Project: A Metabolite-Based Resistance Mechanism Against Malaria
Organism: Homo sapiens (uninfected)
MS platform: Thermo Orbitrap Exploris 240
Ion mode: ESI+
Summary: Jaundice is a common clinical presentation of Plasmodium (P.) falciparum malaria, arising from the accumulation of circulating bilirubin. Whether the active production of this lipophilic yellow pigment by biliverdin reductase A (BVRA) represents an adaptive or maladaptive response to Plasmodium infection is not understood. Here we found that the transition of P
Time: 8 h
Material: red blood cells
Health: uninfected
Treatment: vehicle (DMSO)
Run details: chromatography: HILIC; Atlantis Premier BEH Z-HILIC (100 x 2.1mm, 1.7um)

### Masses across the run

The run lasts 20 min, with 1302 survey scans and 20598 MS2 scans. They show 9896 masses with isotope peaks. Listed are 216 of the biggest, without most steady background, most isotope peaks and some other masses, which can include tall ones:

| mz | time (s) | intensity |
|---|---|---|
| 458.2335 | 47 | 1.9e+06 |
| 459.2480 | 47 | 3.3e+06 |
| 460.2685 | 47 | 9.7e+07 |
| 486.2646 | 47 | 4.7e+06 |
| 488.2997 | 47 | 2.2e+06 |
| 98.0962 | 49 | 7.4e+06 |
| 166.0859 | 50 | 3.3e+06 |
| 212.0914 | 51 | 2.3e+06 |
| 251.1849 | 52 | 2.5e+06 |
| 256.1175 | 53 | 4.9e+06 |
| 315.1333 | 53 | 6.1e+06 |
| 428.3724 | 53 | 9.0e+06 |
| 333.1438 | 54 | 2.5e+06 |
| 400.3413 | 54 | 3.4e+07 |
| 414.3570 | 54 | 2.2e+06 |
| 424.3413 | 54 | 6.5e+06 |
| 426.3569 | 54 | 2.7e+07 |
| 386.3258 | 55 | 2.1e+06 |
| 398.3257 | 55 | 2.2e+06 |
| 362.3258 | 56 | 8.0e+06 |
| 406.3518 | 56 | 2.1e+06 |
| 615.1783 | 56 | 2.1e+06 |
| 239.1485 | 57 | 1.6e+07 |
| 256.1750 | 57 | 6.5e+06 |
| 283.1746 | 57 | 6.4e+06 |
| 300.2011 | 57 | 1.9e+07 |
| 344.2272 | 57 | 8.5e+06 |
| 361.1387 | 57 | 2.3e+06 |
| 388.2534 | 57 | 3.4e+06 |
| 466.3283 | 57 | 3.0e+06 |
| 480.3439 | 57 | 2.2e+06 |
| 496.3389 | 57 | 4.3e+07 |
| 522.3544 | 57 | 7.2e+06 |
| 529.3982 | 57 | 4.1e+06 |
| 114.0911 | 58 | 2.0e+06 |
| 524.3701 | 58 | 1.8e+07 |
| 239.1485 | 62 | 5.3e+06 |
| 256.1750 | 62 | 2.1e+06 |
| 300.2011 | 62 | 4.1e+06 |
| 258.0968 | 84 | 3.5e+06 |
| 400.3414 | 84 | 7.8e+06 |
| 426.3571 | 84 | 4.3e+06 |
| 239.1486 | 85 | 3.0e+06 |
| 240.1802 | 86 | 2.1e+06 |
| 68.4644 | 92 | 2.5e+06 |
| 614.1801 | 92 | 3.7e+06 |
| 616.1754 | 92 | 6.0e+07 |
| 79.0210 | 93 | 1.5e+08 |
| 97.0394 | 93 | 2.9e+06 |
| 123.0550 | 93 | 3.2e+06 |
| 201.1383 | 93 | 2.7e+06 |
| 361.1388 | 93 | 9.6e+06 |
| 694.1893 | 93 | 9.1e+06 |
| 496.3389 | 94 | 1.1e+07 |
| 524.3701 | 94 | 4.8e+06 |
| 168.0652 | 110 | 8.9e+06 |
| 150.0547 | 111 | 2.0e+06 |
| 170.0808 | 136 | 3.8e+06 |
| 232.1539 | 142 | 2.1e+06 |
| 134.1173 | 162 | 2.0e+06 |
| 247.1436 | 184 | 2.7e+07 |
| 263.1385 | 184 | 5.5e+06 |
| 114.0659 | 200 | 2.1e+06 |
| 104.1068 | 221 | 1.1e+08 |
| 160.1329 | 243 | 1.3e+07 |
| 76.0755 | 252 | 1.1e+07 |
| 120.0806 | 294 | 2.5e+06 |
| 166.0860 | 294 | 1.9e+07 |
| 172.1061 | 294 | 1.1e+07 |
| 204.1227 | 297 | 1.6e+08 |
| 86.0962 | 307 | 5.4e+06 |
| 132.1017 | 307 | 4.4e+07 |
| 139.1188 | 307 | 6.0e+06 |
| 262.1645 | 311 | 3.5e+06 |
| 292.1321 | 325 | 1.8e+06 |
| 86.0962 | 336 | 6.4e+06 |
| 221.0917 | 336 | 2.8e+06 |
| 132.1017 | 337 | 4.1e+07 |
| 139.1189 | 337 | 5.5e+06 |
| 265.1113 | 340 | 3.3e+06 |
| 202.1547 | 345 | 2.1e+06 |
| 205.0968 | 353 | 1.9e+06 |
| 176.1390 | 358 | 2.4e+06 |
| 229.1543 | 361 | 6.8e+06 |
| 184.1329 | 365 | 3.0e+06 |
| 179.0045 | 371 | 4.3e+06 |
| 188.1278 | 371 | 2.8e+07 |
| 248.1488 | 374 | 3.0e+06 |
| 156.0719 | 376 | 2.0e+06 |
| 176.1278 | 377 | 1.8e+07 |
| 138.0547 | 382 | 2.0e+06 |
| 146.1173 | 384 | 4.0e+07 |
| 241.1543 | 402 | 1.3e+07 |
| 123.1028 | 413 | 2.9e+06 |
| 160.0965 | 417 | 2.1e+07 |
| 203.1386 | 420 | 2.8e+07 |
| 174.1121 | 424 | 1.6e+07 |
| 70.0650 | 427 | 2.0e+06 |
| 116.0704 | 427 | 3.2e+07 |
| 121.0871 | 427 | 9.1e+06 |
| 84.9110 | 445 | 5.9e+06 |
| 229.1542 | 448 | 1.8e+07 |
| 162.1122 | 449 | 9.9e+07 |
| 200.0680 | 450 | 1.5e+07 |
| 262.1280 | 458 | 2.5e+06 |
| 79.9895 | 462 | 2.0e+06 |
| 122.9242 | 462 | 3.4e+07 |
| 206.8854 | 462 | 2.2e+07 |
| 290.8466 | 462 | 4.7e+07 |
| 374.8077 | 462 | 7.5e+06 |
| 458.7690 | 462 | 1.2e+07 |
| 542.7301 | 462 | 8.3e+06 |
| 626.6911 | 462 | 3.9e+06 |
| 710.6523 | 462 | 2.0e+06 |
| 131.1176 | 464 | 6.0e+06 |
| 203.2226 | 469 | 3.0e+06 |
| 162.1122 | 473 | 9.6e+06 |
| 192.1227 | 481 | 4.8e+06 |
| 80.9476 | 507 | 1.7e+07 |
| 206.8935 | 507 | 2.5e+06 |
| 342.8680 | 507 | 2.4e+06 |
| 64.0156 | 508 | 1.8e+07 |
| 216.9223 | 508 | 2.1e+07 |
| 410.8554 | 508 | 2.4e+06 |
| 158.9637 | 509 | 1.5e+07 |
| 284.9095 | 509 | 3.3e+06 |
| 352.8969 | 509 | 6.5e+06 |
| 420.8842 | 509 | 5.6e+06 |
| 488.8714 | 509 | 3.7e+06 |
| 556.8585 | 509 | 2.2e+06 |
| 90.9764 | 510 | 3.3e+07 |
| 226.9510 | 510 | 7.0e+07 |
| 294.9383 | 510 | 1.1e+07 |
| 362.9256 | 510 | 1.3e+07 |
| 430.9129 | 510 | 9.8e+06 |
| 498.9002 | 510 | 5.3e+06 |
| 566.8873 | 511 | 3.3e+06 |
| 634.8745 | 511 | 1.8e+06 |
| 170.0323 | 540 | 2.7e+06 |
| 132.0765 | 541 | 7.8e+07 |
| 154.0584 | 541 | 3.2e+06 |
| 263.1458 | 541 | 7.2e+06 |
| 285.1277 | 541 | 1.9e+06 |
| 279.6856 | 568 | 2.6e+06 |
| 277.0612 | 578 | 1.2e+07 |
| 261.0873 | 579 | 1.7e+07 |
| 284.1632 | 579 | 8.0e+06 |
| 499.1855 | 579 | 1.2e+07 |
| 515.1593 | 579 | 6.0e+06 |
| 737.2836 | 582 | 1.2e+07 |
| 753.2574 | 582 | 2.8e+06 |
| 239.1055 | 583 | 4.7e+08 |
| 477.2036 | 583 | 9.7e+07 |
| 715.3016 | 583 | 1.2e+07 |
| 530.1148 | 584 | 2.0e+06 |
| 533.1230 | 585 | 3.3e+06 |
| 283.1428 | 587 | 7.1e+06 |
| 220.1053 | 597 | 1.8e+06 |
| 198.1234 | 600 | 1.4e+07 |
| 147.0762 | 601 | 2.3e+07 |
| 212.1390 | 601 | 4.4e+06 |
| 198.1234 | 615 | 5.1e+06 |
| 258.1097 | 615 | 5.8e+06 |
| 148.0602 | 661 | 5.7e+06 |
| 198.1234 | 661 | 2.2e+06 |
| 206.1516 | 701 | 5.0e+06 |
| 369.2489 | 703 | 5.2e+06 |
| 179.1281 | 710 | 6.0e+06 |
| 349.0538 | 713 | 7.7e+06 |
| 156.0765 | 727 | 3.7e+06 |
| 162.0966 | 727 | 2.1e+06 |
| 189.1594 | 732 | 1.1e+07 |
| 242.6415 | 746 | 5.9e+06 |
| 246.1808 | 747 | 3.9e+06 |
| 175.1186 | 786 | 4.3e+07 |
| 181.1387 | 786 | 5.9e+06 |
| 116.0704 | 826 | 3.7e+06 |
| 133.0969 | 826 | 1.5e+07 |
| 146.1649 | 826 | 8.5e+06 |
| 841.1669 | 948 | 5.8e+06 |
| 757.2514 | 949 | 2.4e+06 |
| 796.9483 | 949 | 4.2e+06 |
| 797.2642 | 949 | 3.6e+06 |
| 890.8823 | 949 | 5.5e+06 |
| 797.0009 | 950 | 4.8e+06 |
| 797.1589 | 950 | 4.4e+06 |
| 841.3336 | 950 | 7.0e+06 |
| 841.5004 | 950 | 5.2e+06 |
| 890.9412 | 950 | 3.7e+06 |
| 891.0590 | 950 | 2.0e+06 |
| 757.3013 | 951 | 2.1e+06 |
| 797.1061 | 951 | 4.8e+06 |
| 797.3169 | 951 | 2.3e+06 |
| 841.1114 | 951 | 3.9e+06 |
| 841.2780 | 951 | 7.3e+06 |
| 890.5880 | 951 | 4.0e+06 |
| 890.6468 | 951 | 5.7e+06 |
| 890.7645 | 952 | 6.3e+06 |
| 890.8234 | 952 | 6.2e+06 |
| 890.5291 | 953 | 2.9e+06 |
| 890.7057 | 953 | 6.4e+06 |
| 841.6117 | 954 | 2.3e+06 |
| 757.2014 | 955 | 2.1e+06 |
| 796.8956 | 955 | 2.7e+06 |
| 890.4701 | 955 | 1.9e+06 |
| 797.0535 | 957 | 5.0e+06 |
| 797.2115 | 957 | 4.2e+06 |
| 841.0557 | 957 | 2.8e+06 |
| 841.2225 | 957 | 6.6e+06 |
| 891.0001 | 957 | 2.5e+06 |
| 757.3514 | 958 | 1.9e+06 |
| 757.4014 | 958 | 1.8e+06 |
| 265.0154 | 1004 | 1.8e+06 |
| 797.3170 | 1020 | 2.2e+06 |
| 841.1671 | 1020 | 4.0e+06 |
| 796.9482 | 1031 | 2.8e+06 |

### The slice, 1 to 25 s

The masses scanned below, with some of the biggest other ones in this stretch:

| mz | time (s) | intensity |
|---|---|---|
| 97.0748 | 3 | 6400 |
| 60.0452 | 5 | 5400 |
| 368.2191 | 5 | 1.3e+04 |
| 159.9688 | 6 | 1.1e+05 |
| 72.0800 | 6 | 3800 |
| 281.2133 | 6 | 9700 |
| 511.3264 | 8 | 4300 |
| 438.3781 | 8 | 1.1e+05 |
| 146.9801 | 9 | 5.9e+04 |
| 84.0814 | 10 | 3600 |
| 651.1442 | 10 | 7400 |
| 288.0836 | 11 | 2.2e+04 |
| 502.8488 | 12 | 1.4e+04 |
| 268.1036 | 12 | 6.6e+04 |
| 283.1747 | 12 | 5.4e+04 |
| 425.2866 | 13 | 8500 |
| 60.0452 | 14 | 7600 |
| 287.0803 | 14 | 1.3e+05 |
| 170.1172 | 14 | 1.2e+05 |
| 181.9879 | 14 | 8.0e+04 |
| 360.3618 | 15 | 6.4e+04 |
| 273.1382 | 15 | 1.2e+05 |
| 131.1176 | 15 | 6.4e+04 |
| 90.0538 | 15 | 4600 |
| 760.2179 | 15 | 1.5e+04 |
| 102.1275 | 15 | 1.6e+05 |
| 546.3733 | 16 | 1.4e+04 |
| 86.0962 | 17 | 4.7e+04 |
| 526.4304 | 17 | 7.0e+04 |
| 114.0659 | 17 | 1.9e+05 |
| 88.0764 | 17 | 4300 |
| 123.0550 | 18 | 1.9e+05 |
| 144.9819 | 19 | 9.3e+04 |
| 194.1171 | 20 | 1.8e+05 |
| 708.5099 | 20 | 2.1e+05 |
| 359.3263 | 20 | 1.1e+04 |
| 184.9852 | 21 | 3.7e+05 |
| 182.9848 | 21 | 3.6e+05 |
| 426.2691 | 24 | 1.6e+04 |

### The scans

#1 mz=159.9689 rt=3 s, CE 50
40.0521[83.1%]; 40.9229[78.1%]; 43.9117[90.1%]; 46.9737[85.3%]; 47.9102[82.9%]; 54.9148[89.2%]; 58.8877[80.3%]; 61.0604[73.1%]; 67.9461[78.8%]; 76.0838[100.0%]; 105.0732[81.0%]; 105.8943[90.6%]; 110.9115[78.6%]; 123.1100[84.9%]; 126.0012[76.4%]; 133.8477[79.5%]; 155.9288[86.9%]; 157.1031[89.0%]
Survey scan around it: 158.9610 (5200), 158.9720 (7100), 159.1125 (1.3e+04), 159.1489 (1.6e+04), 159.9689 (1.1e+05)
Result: Reads as inorganic or metal-containing ion.

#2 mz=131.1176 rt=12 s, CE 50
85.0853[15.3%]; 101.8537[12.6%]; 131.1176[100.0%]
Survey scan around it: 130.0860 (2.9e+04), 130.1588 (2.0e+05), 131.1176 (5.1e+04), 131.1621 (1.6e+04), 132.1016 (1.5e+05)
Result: Ion formula C6H15N2O+; adduct and structure open. This scan alone may not settle the call.

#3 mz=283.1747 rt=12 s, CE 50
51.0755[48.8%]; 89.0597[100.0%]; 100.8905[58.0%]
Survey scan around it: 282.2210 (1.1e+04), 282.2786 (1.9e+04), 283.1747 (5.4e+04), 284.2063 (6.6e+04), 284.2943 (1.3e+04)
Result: Ion formula probably C12H27O7+.

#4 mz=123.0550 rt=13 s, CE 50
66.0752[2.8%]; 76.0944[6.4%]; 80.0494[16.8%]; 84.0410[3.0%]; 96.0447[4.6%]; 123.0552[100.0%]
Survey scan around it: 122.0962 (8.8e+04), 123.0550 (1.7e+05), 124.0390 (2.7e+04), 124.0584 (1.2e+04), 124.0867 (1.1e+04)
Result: Tentatively Isonicotinamide, NC(=O)c1ccncc1 or a related isomer (C6H6N2O, [M+H]+).
Annotated peaks: 80.0494 C5H6N+; 96.0447 C5H6NO+; 123.0552 C6H7N2O+ precursor

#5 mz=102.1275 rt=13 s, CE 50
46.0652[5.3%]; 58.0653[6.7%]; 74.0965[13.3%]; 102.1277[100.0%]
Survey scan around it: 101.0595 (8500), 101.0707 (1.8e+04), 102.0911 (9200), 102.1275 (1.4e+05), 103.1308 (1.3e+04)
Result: Tentatively Triethylamine, CCN(CC)CC or a related isomer (C6H15N, [M+H]+).
Annotated peaks: 46.0652 C2H8N+; 58.0653 C3H8N+; 74.0965 C4H12N+; 102.1277 C6H16N+ precursor
Candidates for C6H15N [M+H]+, with the chance of each: Triethylamine, CCN(CC)CC 0.48; something else 0.52

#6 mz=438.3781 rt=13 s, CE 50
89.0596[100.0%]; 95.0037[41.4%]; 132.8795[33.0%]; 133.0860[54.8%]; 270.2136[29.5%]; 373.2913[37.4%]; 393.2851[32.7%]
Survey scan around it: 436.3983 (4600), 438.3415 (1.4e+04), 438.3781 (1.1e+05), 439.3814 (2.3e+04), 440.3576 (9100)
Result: Ion formula probably C23H52NO6+. This scan alone may not settle the call. Much of the strong signal is not assigned to this ion.

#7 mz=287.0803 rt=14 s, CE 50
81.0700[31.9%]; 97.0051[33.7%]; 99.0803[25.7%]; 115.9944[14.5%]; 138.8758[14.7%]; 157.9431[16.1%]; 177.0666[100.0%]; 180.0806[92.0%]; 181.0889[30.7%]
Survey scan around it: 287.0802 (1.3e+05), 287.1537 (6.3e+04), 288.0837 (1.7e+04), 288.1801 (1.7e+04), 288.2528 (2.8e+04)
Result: Ion formula probably C9H21O6P2+.
Annotated peaks: 81.0700 C6H9+; 97.0051 CH6O3P+; 99.0803 C6H11O+; 177.0666 C7H14O3P+
Candidates for C9H20O6P2 [M+H]+, with the chance of each: CCC1(COP(C)(=O)OC)COP(C)(=O)OC1 0.37; something else 0.63

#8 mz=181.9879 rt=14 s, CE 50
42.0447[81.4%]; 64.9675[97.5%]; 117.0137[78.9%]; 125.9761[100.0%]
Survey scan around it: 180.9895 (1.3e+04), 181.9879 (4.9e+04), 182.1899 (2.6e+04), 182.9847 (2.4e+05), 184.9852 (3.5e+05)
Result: Reads as inorganic or metal-containing ion. This scan alone may not settle the call. The spectrum may be mixed.

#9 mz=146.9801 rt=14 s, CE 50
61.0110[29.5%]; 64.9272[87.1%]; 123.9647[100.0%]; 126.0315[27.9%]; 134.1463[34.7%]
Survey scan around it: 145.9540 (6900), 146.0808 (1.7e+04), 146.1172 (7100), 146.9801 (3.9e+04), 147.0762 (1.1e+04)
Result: Reads as inorganic or metal-containing ion. This scan alone may not settle the call.

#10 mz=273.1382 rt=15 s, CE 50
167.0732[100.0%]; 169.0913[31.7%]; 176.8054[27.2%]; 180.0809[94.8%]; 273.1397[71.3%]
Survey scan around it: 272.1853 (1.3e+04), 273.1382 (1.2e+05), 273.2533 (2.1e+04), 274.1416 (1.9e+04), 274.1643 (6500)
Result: Ion formula probably C19H17N2+.
Annotated peaks: 167.0732 C12H9N+•; 180.0809 C13H10N+; 273.1397 C19H17N2+ precursor
Candidates for C19H16N2 [M+H]+, with the chance of each: N,N'-diphenylbenzenecarboximidamide, c1ccc(N=C(Nc2ccccc2)c2ccccc2)cc1 0.28; C1=CC(=CNc2ccccc2)C(C=Nc2ccccc2)=C1 0.03; something else 0.69

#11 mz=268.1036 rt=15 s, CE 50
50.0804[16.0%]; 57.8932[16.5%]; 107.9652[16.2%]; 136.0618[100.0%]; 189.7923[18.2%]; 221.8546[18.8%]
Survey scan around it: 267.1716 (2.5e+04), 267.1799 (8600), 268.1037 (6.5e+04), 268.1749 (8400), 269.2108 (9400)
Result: Ion formula probably C10H14N5O4+.
Annotated peaks: 136.0618 C5H6N5+
Candidates for C10H13N5O4 [M+H]+, with the chance of each: 2-(hydroxymethyl)-5-(2-imino-1H-purin-9-yl)oxolane-3,4-diol, N=c1nc2c(c[nH]1)ncn2C1OC(CO)C(O)C1O 0.14; 2-(6-aminopurin-9-yl)oxane-3,4,5-triol, Nc1ncnc2c1ncn2C1OCC(O)C(O)C1O 0.03; Nc1nncc2c1ncn2C1OC(CO)C(O)C1O 0.03; something else 0.80

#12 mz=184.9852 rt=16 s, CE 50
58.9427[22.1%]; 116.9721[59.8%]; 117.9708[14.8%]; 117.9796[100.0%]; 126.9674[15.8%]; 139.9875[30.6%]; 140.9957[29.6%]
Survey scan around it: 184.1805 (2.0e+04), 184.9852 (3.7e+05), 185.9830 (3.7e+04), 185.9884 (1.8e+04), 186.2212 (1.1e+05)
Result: Reads as inorganic or metal-containing ion.

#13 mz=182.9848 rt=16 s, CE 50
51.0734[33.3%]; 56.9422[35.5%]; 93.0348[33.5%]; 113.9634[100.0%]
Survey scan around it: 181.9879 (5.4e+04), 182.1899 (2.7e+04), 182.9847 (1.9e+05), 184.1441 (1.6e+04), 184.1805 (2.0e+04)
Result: Reads as inorganic or metal-containing ion. This scan alone may not settle the call.

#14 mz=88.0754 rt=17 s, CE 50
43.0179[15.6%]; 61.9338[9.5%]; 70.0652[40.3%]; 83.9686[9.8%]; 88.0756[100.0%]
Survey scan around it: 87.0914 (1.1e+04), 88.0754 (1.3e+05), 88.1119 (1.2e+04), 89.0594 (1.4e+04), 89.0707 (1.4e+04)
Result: Ion C4H10NO+, likely [M+H]+ of C4H9NO; structure open.
Annotated peaks: 43.0179 C2H3O+; 70.0652 C4H8N+; 88.0756 C4H10NO+ precursor
Candidates for C4H9NO [M+H]+, with the chance of each: 2-(1-Aziridinyl)ethanol, OCCN1CC1 0.17; 3-aminobut-3-en-2-ol, C=C(N)C(C)O 0.04; (1-methylaziridin-2-yl)methanol, CN1CC1CO 0.03; something else 0.76

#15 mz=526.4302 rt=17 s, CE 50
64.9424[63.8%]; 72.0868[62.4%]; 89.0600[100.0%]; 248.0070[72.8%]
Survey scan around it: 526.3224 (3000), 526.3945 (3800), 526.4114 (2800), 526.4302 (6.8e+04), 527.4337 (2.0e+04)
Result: Ion formula probably C27H60NO8+. This scan alone may not settle the call. Much of the strong signal is not assigned to this ion.

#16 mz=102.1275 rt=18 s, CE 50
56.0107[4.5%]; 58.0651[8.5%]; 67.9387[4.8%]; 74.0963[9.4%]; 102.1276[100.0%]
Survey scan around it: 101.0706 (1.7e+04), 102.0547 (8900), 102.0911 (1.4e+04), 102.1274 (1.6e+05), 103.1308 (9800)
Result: Ion C6H16N+, likely [M+H]+ of C6H15N; structure open.
Annotated peaks: 58.0651 C3H8N+; 74.0963 C4H12N+; 102.1276 C6H16N+ precursor
Candidates for C6H15N [M+H]+, with the chance of each: Triethylamine, CCN(CC)CC 0.41; hexylamine, CCCCCCN 0.26; methanidyl(pentan-2-yl)azanium, [CH2-][NH2+]C(C)CCC 0.05; something else 0.28

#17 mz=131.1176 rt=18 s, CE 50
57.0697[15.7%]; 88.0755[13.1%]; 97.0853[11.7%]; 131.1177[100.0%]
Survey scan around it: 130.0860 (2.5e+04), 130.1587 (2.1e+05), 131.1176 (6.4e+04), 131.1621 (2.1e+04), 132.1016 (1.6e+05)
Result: Ion C6H15N2O+, likely [M+H]+ of C6H14N2O; structure open.
Annotated peaks: 57.0697 C4H9+; 88.0755 C4H10NO+; 131.1177 C6H15N2O+ precursor

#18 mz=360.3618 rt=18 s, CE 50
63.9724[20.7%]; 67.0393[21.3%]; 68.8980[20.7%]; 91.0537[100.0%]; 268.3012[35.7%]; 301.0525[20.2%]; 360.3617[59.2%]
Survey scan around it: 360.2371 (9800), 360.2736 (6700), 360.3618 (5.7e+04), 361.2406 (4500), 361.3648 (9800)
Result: Tentatively Cetalkonium, CCCCCCCCCCCCCCCC[N+](C)(C)Cc1ccccc1 or a related isomer (C25H46N, [M]+).

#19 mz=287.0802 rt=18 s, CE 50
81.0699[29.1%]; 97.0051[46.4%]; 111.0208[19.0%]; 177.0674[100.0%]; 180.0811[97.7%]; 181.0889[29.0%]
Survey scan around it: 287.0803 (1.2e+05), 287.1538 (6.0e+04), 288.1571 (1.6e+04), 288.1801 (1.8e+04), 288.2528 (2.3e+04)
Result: Ion C9H21O6P2+, likely [M+H]+ of C9H20O6P2; structure open.
Annotated peaks: 81.0699 C6H9+; 97.0051 CH6O3P+; 111.0208 C2H8O3P+; 177.0674 C7H14O3P+
Candidates for C9H20O6P2 [M+H]+, with the chance of each: CCC1(COP(C)(=O)OC)COP(C)(=O)OC1 0.38; something else 0.62

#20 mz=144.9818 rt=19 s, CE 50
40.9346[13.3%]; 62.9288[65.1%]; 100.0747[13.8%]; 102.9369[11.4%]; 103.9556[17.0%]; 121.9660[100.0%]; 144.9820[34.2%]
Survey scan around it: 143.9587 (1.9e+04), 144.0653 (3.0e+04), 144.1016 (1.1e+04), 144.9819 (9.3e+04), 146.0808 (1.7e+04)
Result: Reads as inorganic or metal-containing ion. This scan alone may not settle the call.

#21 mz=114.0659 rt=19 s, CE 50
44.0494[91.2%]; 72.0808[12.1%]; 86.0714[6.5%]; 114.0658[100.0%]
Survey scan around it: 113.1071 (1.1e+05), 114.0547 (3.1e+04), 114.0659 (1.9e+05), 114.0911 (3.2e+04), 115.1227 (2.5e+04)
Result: Likely Creatinine, CN1CC(=O)NC1=N (C4H7N3O, [M+H]+).
Annotated peaks: 44.0494 C2H6N+; 86.0714 C3H8N3+; 114.0658 C4H8N3O+ precursor
Candidates for C4H7N3O [M+H]+, with the chance of each: Creatinine, CN1CC(=O)NC1=N 0.87; something else 0.13

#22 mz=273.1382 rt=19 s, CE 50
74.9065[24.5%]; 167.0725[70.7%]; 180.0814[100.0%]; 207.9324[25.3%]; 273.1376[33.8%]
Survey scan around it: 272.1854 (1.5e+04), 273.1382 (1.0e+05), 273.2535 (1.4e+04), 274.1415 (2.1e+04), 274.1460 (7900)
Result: Ion formula probably C19H17N2+.
Annotated peaks: 167.0725 C12H9N+•; 180.0814 C13H10N+; 273.1376 C19H17N2+ precursor
Candidates for C19H16N2 [M+H]+, with the chance of each: N,N'-diphenylbenzenecarboximidamide, c1ccc(N=C(Nc2ccccc2)c2ccccc2)cc1 0.22; something else 0.78

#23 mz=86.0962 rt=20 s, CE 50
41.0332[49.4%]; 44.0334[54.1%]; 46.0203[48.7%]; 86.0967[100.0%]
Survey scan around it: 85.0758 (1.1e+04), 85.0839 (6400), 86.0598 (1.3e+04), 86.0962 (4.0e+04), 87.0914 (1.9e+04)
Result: Ion formula probably C5H12N+. Possibly formed in the source. Much of the strong signal is not assigned to this ion.

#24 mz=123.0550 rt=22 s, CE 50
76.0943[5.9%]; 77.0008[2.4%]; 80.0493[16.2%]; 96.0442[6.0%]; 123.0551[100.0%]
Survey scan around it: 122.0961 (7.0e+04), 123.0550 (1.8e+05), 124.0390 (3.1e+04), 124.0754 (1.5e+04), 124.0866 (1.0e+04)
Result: Tentatively Isonicotinamide, NC(=O)c1ccncc1 or a related isomer (C6H6N2O, [M+H]+).
Annotated peaks: 80.0493 C5H6N+; 96.0442 C5H6NO+; 123.0551 C6H7N2O+ precursor

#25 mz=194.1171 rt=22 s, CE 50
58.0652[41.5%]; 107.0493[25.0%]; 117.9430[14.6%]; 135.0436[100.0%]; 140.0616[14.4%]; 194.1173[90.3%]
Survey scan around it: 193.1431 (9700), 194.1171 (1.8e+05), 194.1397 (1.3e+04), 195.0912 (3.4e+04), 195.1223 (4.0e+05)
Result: Mass differences fit C3H9N to 135.0436. Fragments with one fitting formula: 107.0493 C7H7O+, 58.0652 C3H8N+.

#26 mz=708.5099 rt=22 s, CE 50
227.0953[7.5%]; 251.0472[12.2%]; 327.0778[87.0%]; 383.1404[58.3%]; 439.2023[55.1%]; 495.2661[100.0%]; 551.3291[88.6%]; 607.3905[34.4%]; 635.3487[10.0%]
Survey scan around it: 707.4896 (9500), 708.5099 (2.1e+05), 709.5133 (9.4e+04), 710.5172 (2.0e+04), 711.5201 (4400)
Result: Ranked ion formulas (unconfirmed): C44H71NO4P+, score 0.34.

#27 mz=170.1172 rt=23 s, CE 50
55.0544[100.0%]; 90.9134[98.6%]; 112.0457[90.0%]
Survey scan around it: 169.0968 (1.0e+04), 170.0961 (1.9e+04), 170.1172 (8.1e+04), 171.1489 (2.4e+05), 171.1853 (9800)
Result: Ion formula C9H16NO2+; adduct and structure open.

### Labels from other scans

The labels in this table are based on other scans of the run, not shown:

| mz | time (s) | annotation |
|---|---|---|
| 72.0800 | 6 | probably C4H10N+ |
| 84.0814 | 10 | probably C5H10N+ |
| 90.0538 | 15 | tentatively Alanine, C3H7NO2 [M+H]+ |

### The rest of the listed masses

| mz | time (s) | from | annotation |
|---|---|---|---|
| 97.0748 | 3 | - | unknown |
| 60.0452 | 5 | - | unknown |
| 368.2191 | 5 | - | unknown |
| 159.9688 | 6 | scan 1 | probably an inorganic or metal-containing ion |
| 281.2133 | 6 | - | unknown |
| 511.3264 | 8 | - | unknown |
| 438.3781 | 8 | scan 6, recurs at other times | tentatively C23H52NO6+ (the spectrum may be mixed) (perhaps background, or a peak's tail) |
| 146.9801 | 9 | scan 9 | probably an inorganic or metal-containing ion |
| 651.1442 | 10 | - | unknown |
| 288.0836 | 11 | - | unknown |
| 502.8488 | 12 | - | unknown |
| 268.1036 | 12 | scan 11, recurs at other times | tentatively C10H14N5O4+ (perhaps background, or a peak's tail) |
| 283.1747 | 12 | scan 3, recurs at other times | tentatively C12H27O7+ (perhaps background, or a peak's tail) |
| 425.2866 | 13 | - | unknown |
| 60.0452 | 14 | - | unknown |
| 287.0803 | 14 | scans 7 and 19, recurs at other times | probably C9H20O6P2 [M+H]+ (perhaps background, or a peak's tail) |
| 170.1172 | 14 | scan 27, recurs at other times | probably C9H16NO2+ (perhaps background, or a peak's tail) |
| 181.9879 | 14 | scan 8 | probably an inorganic or metal-containing ion |
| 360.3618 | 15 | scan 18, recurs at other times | tentatively Cetalkonium or an isomer, C25H46N [M]+, usually a lab contaminant (perhaps background, or a peak's tail) |
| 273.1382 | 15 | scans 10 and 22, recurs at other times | tentatively C19H17N2+ (perhaps background, or a peak's tail) |
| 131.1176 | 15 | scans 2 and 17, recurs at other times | probably C6H14N2O [M+H]+ (perhaps background, or a peak's tail) |
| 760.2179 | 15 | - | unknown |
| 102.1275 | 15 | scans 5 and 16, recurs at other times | tentatively Triethylamine or an isomer, C6H15N [M+H]+, usually a lab contaminant (perhaps background, or a peak's tail) |
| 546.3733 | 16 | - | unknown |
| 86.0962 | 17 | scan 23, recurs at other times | tentatively C5H12N+ (the spectrum may be mixed) (perhaps background, or a peak's tail) |
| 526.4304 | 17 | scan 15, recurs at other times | tentatively C27H60NO8+ (the spectrum may be mixed) (perhaps background, or a peak's tail) |
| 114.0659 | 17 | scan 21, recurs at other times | likely Creatinine, C4H7N3O [M+H]+ (perhaps background, or a peak's tail) |
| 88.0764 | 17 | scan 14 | probably C4H9NO [M+H]+ |
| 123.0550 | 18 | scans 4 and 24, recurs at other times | tentatively Isonicotinamide or an isomer, C6H6N2O [M+H]+ (perhaps background, or a peak's tail) |
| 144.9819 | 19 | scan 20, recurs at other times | probably an inorganic or metal-containing ion (perhaps background, or a peak's tail) |
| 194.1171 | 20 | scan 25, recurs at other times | unknown (perhaps background, or a peak's tail) |
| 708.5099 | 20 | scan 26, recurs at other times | unknown (perhaps background, or a peak's tail) |
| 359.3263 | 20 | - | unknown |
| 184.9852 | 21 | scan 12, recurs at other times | probably an inorganic or metal-containing ion (perhaps background, or a peak's tail) |
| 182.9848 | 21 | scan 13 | probably an inorganic or metal-containing ion |
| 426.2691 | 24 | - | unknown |